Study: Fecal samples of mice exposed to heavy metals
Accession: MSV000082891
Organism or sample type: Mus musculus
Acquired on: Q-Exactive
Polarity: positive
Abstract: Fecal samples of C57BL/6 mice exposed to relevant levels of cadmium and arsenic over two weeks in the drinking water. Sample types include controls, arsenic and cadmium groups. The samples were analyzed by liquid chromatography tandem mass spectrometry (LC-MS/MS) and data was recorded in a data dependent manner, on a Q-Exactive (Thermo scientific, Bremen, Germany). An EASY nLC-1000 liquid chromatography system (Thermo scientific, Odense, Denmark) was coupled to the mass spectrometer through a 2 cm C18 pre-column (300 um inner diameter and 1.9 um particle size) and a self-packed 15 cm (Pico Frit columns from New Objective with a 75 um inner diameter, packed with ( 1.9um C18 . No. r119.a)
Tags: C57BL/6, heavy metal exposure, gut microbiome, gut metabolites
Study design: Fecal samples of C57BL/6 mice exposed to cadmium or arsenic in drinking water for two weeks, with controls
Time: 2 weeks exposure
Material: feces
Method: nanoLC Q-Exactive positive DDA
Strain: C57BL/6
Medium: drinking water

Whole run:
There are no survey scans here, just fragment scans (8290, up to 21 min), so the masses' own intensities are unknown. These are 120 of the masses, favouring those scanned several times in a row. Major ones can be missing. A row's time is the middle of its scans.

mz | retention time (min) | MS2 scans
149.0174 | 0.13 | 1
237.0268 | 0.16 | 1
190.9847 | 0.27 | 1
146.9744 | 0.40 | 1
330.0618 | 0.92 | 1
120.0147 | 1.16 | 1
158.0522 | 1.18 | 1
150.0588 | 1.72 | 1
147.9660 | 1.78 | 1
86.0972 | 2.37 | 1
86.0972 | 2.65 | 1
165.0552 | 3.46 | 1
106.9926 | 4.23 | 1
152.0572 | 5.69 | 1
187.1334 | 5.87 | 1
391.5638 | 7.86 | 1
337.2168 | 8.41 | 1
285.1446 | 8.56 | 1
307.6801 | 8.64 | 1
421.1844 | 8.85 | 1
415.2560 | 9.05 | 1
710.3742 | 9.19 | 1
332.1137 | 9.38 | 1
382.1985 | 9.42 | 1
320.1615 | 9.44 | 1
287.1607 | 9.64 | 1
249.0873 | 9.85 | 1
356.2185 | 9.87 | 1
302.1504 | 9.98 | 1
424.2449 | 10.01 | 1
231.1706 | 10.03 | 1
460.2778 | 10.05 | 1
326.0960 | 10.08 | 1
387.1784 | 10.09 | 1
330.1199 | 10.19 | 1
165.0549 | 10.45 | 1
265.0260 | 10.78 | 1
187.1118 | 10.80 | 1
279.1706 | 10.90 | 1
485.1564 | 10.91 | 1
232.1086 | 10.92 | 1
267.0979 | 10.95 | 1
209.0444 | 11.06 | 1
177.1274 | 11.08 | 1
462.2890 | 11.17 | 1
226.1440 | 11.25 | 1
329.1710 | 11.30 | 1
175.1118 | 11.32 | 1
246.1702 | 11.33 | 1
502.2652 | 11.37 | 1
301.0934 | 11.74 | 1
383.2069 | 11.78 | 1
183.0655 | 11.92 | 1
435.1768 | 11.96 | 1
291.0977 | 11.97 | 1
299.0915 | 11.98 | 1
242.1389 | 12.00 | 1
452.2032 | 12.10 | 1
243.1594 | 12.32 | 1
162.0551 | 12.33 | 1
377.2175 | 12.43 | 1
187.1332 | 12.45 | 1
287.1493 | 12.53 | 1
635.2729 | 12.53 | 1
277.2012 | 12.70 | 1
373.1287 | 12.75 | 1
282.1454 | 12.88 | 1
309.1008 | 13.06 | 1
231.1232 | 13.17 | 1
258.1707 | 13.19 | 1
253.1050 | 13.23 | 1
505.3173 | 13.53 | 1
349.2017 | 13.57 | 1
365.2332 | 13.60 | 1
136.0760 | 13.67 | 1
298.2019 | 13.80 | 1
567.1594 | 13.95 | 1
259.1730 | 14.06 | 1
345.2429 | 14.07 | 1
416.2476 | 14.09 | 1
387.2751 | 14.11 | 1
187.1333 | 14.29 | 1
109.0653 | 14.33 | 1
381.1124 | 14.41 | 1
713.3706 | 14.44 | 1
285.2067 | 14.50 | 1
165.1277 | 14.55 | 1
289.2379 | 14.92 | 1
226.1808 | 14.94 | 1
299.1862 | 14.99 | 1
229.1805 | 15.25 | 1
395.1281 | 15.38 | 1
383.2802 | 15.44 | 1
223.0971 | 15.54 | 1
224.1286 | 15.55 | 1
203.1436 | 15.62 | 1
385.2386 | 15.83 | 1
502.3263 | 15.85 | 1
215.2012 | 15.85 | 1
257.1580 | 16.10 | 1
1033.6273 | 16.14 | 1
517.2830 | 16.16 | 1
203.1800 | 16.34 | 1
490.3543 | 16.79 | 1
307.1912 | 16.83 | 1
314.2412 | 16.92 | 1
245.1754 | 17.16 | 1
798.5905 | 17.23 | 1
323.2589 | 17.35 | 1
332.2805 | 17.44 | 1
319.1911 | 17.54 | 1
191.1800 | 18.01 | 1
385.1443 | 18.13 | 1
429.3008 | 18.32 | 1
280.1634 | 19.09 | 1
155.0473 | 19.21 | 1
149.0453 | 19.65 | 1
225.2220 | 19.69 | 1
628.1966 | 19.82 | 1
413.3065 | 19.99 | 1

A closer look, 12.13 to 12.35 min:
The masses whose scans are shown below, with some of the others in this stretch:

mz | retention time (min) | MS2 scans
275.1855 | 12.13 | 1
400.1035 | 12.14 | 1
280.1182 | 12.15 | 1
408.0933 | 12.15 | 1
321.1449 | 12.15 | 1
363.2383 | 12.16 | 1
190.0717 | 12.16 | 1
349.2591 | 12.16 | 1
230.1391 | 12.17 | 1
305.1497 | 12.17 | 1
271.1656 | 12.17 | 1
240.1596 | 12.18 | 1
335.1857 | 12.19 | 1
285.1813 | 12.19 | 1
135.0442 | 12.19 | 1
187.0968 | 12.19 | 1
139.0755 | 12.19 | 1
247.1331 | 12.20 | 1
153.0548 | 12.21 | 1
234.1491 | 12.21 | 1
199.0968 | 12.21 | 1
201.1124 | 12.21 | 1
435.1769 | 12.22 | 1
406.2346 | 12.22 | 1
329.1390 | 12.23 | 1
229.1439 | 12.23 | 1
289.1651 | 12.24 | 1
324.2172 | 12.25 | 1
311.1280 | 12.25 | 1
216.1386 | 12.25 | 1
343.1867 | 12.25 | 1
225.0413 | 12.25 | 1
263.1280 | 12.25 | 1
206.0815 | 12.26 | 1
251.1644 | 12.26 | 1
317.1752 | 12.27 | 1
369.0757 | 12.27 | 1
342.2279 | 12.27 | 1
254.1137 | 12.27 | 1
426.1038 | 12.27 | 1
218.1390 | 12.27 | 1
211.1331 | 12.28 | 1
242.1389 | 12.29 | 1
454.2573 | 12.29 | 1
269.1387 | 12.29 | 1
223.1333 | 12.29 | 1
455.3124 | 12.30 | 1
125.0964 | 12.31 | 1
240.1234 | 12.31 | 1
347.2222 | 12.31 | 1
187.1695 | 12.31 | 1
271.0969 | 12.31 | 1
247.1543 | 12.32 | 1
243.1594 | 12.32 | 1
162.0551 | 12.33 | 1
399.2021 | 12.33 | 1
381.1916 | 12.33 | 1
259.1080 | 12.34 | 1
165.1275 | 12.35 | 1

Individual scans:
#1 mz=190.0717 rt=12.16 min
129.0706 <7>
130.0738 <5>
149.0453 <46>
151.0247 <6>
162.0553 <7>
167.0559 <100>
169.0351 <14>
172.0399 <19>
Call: Reads as siloxane background ion. (p = 0.95)

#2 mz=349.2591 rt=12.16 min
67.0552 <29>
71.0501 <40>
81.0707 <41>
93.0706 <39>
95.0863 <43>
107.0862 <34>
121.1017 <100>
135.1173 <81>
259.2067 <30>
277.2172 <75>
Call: C18H37O6+; most likely C18H36O6 as [M+H]+. No structure assigned. (p = 0.97). Class: Fatty Acyls.
Candidates for C18H36O6 [M+H]+, with the chance of each: 9,10,12,13-Tetrahydroxyoctadecanoic acid, CCCCCC(O)C(O)CC(O)C(O)CCCCCCCC(=O)O, p=0.19; O=C(O)CCCCCCCC(O)CCC(O)C(O)CCCCCO (in silico), p=0.05; not listed, p=0.76
Annotated peaks: 67.0552: C5H7+; 71.0501: C4H7O+; 81.0707: C6H9+; 93.0706: C7H9+; 95.0863: C7H11+; 107.0862: C8H11+; 121.1017: C9H13+; 135.1173: C10H15+; 259.2067: C18H27O+; 277.2172: C18H29O2+

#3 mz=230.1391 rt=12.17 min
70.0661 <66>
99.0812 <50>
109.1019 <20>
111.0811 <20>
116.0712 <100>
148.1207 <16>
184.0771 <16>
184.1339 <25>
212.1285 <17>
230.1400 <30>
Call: C11H20NO4+; most likely C11H19NO4 as [M+H]+. No structure assigned. (p = 0.84). Class: Carboxylic acids and derivatives.
Annotated peaks: 70.0661: C4H8N+; 99.0812: C6H11O+; 109.1019: C8H13+; 111.0811: C7H11O+; 116.0712: C5H10NO2+; 184.1339: C10H18NO2+; 212.1285: C11H18NO3+; 230.1400: C11H20NO4+ precursor

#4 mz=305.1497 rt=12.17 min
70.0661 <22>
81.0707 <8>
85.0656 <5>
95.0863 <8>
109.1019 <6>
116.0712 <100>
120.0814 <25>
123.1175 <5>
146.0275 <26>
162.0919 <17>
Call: C16H21N2O4+; most likely C16H20N2O4 as [M+H]+. No structure assigned. (p = 0.80). Class: Carboxylic acids and derivatives. A better scan would help confirm this.
Candidates for C16H20N2O4 [M+H]+, with the chance of each: CCC(C)C(NC(=O)CC1C(=O)Nc2ccccc21)C(=O)O (in silico), p=0.10; not listed, p=0.90
Annotated peaks: 70.0661: C4H8N+; 81.0707: C6H9+; 85.0656: C5H9O+; 95.0863: C7H11+; 109.1019: C8H13+; 116.0712: C5H10NO2+; 120.0814: C8H10N+; 123.1175: C9H15+; 162.0919: C10H12NO+

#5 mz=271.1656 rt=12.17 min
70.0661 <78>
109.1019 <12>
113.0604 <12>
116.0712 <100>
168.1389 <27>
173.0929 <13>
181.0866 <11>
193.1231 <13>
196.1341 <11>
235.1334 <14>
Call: Composition C13H23N2O4+; not identified further. Another ion of the same compound would help confirm this. (p = 0.98).
Annotated peaks: 70.0661: C4H8N+; 109.1019: C8H13+; 113.0604: C6H9O2+; 116.0712: C5H10NO2+; 168.1389: C10H18NO+; 173.0929: C7H13N2O3+; 181.0866: C10H13O3+; 193.1231: C12H17O2+; 196.1341: C11H18NO2+

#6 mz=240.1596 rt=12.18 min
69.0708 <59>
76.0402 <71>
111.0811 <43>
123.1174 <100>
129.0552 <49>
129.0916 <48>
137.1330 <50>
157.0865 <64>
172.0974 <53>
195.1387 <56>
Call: Ion formula probably C13H22NO3+. (p = 0.81). Class: Carboxylic acids and derivatives.
Annotated peaks: 69.0708: C5H9+; 76.0402: C2H6NO2+; 111.0811: C7H11O+; 123.1174: C9H15+; 129.0552: C6H9O3+; 129.0916: C7H13O2+; 137.1330: C10H17+; 157.0865: C8H13O3+; 172.0974: C8H14NO3+; 195.1387: C12H19O2+

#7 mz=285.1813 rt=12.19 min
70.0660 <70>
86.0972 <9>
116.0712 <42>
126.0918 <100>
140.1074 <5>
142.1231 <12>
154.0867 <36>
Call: C14H25N2O4+; most likely C14H24N2O4 as [M+H]+. No structure assigned. (p = 0.98). Class: Carboxylic acids and derivatives.
Candidates for C14H24N2O4 [M+H]+, with the chance of each: CCC(=O)NC(C(=O)N1CCCC1C(=O)O)C(C)CC (in silico), p=0.09; CCC(=O)NC(CC(C)C)C(=O)N1CCCC1C(=O)O (in silico), p=0.04; not listed, p=0.87
Annotated peaks: 70.0660: C4H8N+; 86.0972: C5H12N+; 116.0712: C5H10NO2+; 126.0918: C7H12NO+; 140.1074: C8H14NO+; 142.1231: C8H16NO+; 154.0867: C8H12NO2+

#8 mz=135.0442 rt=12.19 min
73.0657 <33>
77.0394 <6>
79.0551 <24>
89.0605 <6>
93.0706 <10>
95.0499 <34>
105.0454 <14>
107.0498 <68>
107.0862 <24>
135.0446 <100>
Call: Composition C8H7O2+; not identified further. (p = 1.00).
Annotated peaks: 77.0394: C6H5+; 79.0551: C6H7+; 107.0498: C7H7O+; 135.0446: C8H7O2+ precursor

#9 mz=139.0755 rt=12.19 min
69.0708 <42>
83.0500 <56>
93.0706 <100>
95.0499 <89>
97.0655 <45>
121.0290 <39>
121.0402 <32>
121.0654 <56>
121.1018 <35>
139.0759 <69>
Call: Composition C8H11O2+; not identified further. (p = 1.00).
Annotated peaks: 69.0708: C5H9+; 83.0500: C5H7O+; 93.0706: C7H9+; 95.0499: C6H7O+; 97.0655: C6H9O+; 121.0654: C8H9O+; 139.0759: C8H11O2+ precursor

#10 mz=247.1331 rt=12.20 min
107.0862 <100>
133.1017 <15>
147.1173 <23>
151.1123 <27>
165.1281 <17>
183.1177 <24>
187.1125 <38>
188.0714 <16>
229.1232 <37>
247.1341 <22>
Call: Composition C15H19O3+; not identified further. (p = 1.00).
Annotated peaks: 107.0862: C8H11+; 133.1017: C10H13+; 147.1173: C11H15+; 151.1123: C10H15O+; 165.1281: C11H17O+; 183.1177: C14H15+; 187.1125: C13H15O+; 229.1232: C15H17O2+; 247.1341: C15H19O3+ precursor

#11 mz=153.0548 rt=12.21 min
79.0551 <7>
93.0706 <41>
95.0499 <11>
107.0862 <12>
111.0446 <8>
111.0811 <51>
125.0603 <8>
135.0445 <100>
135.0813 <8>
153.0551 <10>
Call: Composition C8H9O3+; not identified further. (p = 1.00).
Annotated peaks: 79.0551: C6H7+; 95.0499: C6H7O+; 111.0446: C6H7O2+; 125.0603: C7H9O2+; 135.0445: C8H7O2+; 153.0551: C8H9O3+ precursor

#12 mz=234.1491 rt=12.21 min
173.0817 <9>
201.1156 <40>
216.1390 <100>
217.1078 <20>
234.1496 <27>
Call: Composition C14H20NO2+; not identified further. (p = 1.00).
Annotated peaks: 201.1156: C13H15NO+•; 216.1390: C14H18NO+; 234.1496: C14H20NO2+ precursor

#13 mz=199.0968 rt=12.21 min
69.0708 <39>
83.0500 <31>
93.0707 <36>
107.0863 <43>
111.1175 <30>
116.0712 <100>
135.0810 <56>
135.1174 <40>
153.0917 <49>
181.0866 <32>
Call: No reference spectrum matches. No confident formula. Losses from the precursor: H2O to 181.0866, CH2O2 to 153.0917, CH2O2 + H2O to 135.0810. By mass alone: 111.1175 C8H15+, 107.0863 C8H11+, 93.0707 C7H9+, 83.0500 C5H7O+, 69.0708 C5H9+.

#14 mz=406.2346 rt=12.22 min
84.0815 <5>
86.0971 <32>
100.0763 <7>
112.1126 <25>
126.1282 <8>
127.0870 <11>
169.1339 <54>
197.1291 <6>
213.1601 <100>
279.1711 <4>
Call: C21H32N3O5+; most likely C21H31N3O5 as [M+H]+. No structure assigned. (p = 0.95).
Annotated peaks: 84.0815: C5H10N+; 86.0971: C5H12N+; 100.0763: C5H10NO+; 112.1126: C7H14N+; 126.1282: C8H16N+; 127.0870: C6H11N2O+; 169.1339: C9H17N2O+; 197.1291: C10H17N2O2+; 213.1601: C11H21N2O2+; 279.1711: C15H23N2O3+

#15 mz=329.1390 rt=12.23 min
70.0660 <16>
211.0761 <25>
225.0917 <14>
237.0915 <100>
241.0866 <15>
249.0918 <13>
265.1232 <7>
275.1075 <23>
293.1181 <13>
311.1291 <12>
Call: Precursor ion composition C19H21O5+; no structure assigned.
Annotated peaks: 211.0761: C14H11O2+; 225.0917: C15H13O2+; 237.0915: C16H13O2+; 241.0866: C15H13O3+; 249.0918: C17H13O2+; 265.1232: C18H17O2+; 275.1075: C19H15O2+; 293.1181: C19H17O3+; 311.1291: C19H19O4+

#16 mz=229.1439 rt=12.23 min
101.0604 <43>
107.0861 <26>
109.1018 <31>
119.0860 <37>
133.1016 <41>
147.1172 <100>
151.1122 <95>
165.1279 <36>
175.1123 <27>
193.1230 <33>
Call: C12H21O4+; most likely C12H20O4 as [M+H]+. No structure assigned. (p = 0.95).
Annotated peaks: 101.0604: C5H9O2+; 107.0861: C8H11+; 109.1018: C8H13+; 119.0860: C9H11+; 133.1016: C10H13+; 147.1172: C11H15+; 151.1122: C10H15O+; 165.1279: C11H17O+; 175.1123: C12H15O+; 193.1230: C12H17O2+

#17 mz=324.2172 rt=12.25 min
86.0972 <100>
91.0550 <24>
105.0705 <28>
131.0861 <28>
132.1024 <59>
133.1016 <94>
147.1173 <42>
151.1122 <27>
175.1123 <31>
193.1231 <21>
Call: Tentative: JA-L-Ile (C18H29NO4, [M+H]+), C(NC(=O)CC1CCC(=O)C1CC=CCC)(C(=O)O)C(C)CC, or a close isomer. (Organic acids and derivatives > Carboxylic acids and derivatives).
Annotated peaks: 86.0972: C5H12N+; 91.0550: C7H7+; 105.0705: C8H9+; 131.0861: C10H11+; 132.1024: C6H14NO2+; 133.1016: C10H13+; 147.1173: C11H15+; 151.1122: C10H15O+; 175.1123: C12H15O+; 193.1231: C12H17O2+

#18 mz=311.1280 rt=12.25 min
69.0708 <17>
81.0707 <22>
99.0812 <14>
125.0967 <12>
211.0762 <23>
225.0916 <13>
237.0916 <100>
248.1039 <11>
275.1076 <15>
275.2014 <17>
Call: C19H19O4+; most likely C19H18O4 as [M+H]+. No structure assigned. (p = 0.75).
Candidates for C19H18O4 [M+H]+, with the chance of each: O=C1C=CCCc2ccc(O)c(c2)-c2cc(ccc2O)CC1O, p=0.04; O=C1Cc2ccc(O)c(c2)-c2cc(ccc2O)CCCC2OC12, p=0.04; O=C1CCc2ccc(O)c(c2)-c2cc(ccc2O)CCC2OC12, p=0.04; not listed, p=0.88
Annotated peaks: 69.0708: C5H9+; 81.0707: C6H9+; 99.0812: C6H11O+; 125.0967: C8H13O+; 211.0762: C14H11O2+; 225.0916: C15H13O2+; 237.0916: C16H13O2+; 275.1076: C19H15O2+

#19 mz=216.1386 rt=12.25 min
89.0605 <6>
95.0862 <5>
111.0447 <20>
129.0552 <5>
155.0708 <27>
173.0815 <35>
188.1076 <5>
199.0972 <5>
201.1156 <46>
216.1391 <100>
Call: Ion formula probably C14H18NO+. Another ion of the same compound would help confirm this.

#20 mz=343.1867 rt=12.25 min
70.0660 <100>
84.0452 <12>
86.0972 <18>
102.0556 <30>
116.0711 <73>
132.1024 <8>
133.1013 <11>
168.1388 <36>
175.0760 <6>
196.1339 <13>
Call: C16H27N2O6+; most likely C16H26N2O6 as [M+H]+. No structure assigned. (p = 0.91). Class: Carboxylic acids and derivatives.
Annotated peaks: 70.0660: C4H8N+; 84.0452: C4H6NO+; 86.0972: C5H12N+; 102.0556: C4H8NO2+; 116.0711: C5H10NO2+; 132.1024: C6H14NO2+; 133.1013: C10H13+; 168.1388: C10H18NO+; 175.0760: C11H11O2+; 196.1339: C11H18NO2+

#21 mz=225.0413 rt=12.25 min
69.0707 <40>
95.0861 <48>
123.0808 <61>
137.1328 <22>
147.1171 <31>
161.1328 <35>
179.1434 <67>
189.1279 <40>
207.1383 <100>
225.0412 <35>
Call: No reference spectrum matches. No confident formula. By mass alone: 69.0707 C5H9+.

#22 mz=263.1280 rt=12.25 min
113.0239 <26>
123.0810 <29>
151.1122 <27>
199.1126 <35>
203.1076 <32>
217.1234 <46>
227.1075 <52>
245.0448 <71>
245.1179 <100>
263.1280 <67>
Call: Composition C15H19O4+; not identified further. (p = 0.93).
Annotated peaks: 113.0239: C5H5O3+; 123.0810: C8H11O+; 151.1122: C10H15O+; 199.1126: C14H15O+; 203.1076: C13H15O2+; 217.1234: C14H17O2+; 227.1075: C15H15O2+; 245.1179: C15H17O3+; 263.1280: C15H19O4+ precursor

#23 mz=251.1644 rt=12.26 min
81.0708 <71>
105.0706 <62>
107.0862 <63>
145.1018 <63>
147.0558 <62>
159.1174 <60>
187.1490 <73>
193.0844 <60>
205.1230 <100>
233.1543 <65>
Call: C15H23O3+; most likely C15H22O3 as [M+H]+. No structure assigned. (p = 0.85).
Annotated peaks: 81.0708: C6H9+; 105.0706: C8H9+; 107.0862: C8H11+; 145.1018: C11H13+; 159.1174: C12H15+; 187.1490: C14H19+; 205.1230: C13H17O2+; 233.1543: C15H21O2+

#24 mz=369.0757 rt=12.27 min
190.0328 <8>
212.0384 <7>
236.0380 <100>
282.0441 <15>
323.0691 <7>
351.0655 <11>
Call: Level 4: C15H16N2O7S | [M+H]+.
Annotated peaks: 190.0328: C10H8NOS+; 212.0384: C9H10NO3S+; 236.0380: C11H10NO3S+; 282.0441: C12H12NO5S+; 351.0655: C15H15N2O6S+

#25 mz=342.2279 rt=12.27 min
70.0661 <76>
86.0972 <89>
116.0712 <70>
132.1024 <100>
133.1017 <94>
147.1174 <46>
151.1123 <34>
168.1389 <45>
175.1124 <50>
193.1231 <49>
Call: C18H32NO5+; most likely C18H31NO5 as [M+H]+. No structure assigned. (p = 0.95). Class: Carboxylic acids and derivatives.
Annotated peaks: 70.0661: C4H8N+; 86.0972: C5H12N+; 116.0712: C5H10NO2+; 132.1024: C6H14NO2+; 133.1017: C10H13+; 147.1174: C11H15+; 151.1123: C10H15O+; 168.1389: C10H18NO+; 175.1124: C12H15O+; 193.1231: C12H17O2+

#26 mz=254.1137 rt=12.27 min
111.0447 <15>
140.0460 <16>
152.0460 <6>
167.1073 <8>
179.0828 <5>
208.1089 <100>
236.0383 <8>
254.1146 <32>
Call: Ion formula probably C11H16N3O4+. (p = 0.63).
Annotated peaks: 111.0447: C6H7O2+; 140.0460: C5H6N3O2+; 152.0460: C6H6N3O2+; 167.1073: C10H15O2+; 179.0828: C9H11N2O2+; 208.1089: C10H14N3O2+; 254.1146: C11H16N3O4+ precursor

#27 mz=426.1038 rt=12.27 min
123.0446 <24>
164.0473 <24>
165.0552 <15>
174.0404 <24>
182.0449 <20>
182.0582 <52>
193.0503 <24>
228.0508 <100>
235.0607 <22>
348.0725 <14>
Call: Level 4: C18H20NO11+.
Annotated peaks: 123.0446: C7H7O2+; 164.0473: C9H8O3+•; 165.0552: C9H9O3+; 174.0404: C6H8NO5+; 182.0449: C8H8NO4+; 182.0582: C9H10O4+•; 193.0503: C10H9O4+; 228.0508: C9H10NO6+; 235.0607: C12H11O5+; 348.0725: C16H14NO8+

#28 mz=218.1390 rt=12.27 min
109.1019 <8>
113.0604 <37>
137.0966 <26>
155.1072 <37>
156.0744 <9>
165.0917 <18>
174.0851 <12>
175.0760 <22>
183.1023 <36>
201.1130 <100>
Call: Composition C10H20NO4+; not identified further. (p = 1.00).
Annotated peaks: 109.1019: C8H13+; 113.0604: C6H9O2+; 137.0966: C9H13O+; 155.1072: C9H15O2+; 165.0917: C10H13O2+; 183.1023: C10H15O3+; 201.1130: C10H17O4+

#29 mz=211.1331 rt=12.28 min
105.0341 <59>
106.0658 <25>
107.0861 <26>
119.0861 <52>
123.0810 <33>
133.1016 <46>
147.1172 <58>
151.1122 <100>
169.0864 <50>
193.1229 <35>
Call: Composition C12H19O3+; not identified further. Possibly formed in the source. (p = 1.00).
Annotated peaks: 105.0341: C7H5O+; 107.0861: C8H11+; 119.0861: C9H11+; 123.0810: C8H11O+; 133.1016: C10H13+; 147.1172: C11H15+; 151.1122: C10H15O+; 169.0864: C9H13O3+; 193.1229: C12H17O2+

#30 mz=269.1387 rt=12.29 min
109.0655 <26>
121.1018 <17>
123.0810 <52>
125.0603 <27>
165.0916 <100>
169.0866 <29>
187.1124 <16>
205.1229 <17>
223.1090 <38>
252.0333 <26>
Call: Composition C14H21O5+; not identified further. (p = 0.99).
Annotated peaks: 109.0655: C7H9O+; 121.1018: C9H13+; 123.0810: C8H11O+; 125.0603: C7H9O2+; 165.0916: C10H13O2+; 169.0866: C9H13O3+; 187.1124: C13H15O+; 205.1229: C13H17O2+

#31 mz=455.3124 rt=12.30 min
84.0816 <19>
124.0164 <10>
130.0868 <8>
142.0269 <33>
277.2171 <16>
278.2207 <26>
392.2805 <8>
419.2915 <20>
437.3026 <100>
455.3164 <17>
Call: C24H43N2O6+; most likely C24H42N2O6 as [M+H]+. No structure assigned. (p = 0.85).
Annotated peaks: 84.0816: C5H10N+; 124.0164: C6H4O3+•; 130.0868: C6H12NO2+; 142.0269: C6H6O4+•; 277.2171: C18H29O2+; 392.2805: C23H38NO4+; 419.2915: C24H39N2O4+; 437.3026: C24H41N2O5+; 455.3164: C24H43N2O6+ precursor

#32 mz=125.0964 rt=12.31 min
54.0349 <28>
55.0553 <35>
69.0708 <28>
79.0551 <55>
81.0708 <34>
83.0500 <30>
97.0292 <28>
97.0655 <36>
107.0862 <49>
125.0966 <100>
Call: Composition C8H13O+; not identified further. (p = 1.00).
Annotated peaks: 55.0553: C4H7+; 69.0708: C5H9+; 79.0551: C6H7+; 81.0708: C6H9+; 83.0500: C5H7O+; 97.0655: C6H9O+; 107.0862: C8H11+; 125.0966: C8H13O+ precursor

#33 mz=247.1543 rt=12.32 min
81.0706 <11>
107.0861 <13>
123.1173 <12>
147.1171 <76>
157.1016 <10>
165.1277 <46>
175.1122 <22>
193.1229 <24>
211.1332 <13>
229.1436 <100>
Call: C12H23O5+; most likely C12H22O5 as [M+H]+. No structure assigned. (p = 1.00).
Candidates for C12H22O5 [M+H]+, with the chance of each: 3-hydroxydodecanedioic acid, O=C(O)CCCCCCCCC(O)CC(=O)O, p=0.43; 6-hydroxydodecanedioic acid, O=C(O)CCCCCC(O)CCCCC(=O)O, p=0.08; 5-hydroxydodecanedioic acid, O=C(O)CCCCCCC(O)CCCC(=O)O, p=0.05; not listed, p=0.44
Annotated peaks: 81.0706: C6H9+; 107.0861: C8H11+; 123.1173: C9H15+; 147.1171: C11H15+; 157.1016: C12H13+; 165.1277: C11H17O+; 175.1122: C12H15O+; 193.1229: C12H17O2+; 211.1332: C12H19O3+; 229.1436: C12H21O4+

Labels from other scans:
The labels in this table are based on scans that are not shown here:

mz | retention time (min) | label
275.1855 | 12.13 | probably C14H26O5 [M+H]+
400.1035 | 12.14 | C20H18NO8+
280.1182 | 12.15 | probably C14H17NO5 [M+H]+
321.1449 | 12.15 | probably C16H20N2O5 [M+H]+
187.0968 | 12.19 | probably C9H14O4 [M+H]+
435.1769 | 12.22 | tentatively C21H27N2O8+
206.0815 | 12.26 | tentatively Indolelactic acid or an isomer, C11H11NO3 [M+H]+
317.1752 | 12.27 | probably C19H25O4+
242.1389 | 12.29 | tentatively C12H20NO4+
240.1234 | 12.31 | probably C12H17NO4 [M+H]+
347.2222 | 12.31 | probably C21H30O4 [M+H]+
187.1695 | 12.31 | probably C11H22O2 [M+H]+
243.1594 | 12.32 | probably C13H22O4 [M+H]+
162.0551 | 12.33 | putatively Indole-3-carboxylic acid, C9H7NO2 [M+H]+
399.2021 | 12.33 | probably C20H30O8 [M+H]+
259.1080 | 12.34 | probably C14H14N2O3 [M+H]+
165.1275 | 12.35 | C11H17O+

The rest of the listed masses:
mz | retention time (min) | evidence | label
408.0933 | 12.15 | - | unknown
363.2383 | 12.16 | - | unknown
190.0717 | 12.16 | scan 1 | probably a siloxane background ion
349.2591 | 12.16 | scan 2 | probably C18H36O6 [M+H]+
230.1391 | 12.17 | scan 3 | probably C11H19NO4 [M+H]+
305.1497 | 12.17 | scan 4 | probably C16H20N2O4 [M+H]+
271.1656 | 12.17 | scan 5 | probably C13H23N2O4+
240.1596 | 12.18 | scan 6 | tentatively C13H22NO3+
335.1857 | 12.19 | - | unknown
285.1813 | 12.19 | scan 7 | probably C14H24N2O4 [M+H]+
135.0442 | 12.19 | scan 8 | C8H7O2+
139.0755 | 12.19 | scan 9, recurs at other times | C8H11O2+ (perhaps background, or a peak's tail)
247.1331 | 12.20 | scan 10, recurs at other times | C15H19O3+ (perhaps background, or a peak's tail)
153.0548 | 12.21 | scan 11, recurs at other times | C8H9O3+ (perhaps background, or a peak's tail)
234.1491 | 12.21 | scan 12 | C14H20NO2+
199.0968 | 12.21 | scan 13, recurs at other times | unknown (perhaps background, or a peak's tail)
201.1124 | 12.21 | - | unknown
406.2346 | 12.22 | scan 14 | probably C21H31N3O5 [M+H]+
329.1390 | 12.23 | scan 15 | C19H21O5+
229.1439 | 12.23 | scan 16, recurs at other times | probably C12H20O4 [M+H]+ (perhaps background, or a peak's tail)
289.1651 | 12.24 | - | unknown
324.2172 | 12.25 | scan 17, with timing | tentatively JA-L-Ile or an isomer, C18H29NO4 [M+H]+, though it may just be [M+H-H2O]+ of the molecule that gives 342.2279 (C18H31NO5)
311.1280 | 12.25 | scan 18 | probably C19H18O4 [M+H]+
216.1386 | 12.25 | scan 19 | tentatively C14H18NO+
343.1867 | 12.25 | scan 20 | probably C16H26N2O6 [M+H]+
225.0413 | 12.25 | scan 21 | unknown
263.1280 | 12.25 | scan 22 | C15H19O4+
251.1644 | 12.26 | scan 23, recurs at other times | probably C15H22O3 [M+H]+ (perhaps background, or a peak's tail)
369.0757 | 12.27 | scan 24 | probably C15H16N2O7S [M+H]+
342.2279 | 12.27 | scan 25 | probably C18H31NO5 [M+H]+
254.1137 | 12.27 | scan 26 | tentatively C11H16N3O4+
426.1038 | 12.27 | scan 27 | C18H20NO11+
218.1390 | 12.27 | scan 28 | C10H20NO4+
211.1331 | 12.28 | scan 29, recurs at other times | C12H19O3+ (perhaps background, or a peak's tail)
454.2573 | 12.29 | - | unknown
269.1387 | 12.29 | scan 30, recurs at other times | C14H21O5+ (perhaps background, or a peak's tail)
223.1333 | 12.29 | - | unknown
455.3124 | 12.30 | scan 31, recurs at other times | probably C24H42N2O6 [M+H]+ (perhaps background, or a peak's tail)
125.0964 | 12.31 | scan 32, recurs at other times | C8H13O+ (perhaps background, or a peak's tail)
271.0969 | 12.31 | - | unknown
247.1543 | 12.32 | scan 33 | probably C12H22O5 [M+H]+
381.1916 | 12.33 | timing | probably [M+H-H2O]+ of the molecule that gives 399.2021 (C20H30O8)

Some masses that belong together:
- At 12.33 min, 2 masses probably come from one molecule, C20H30O8: 399.2021 [M+H]+ and 381.1916 [M+H-H2O]+.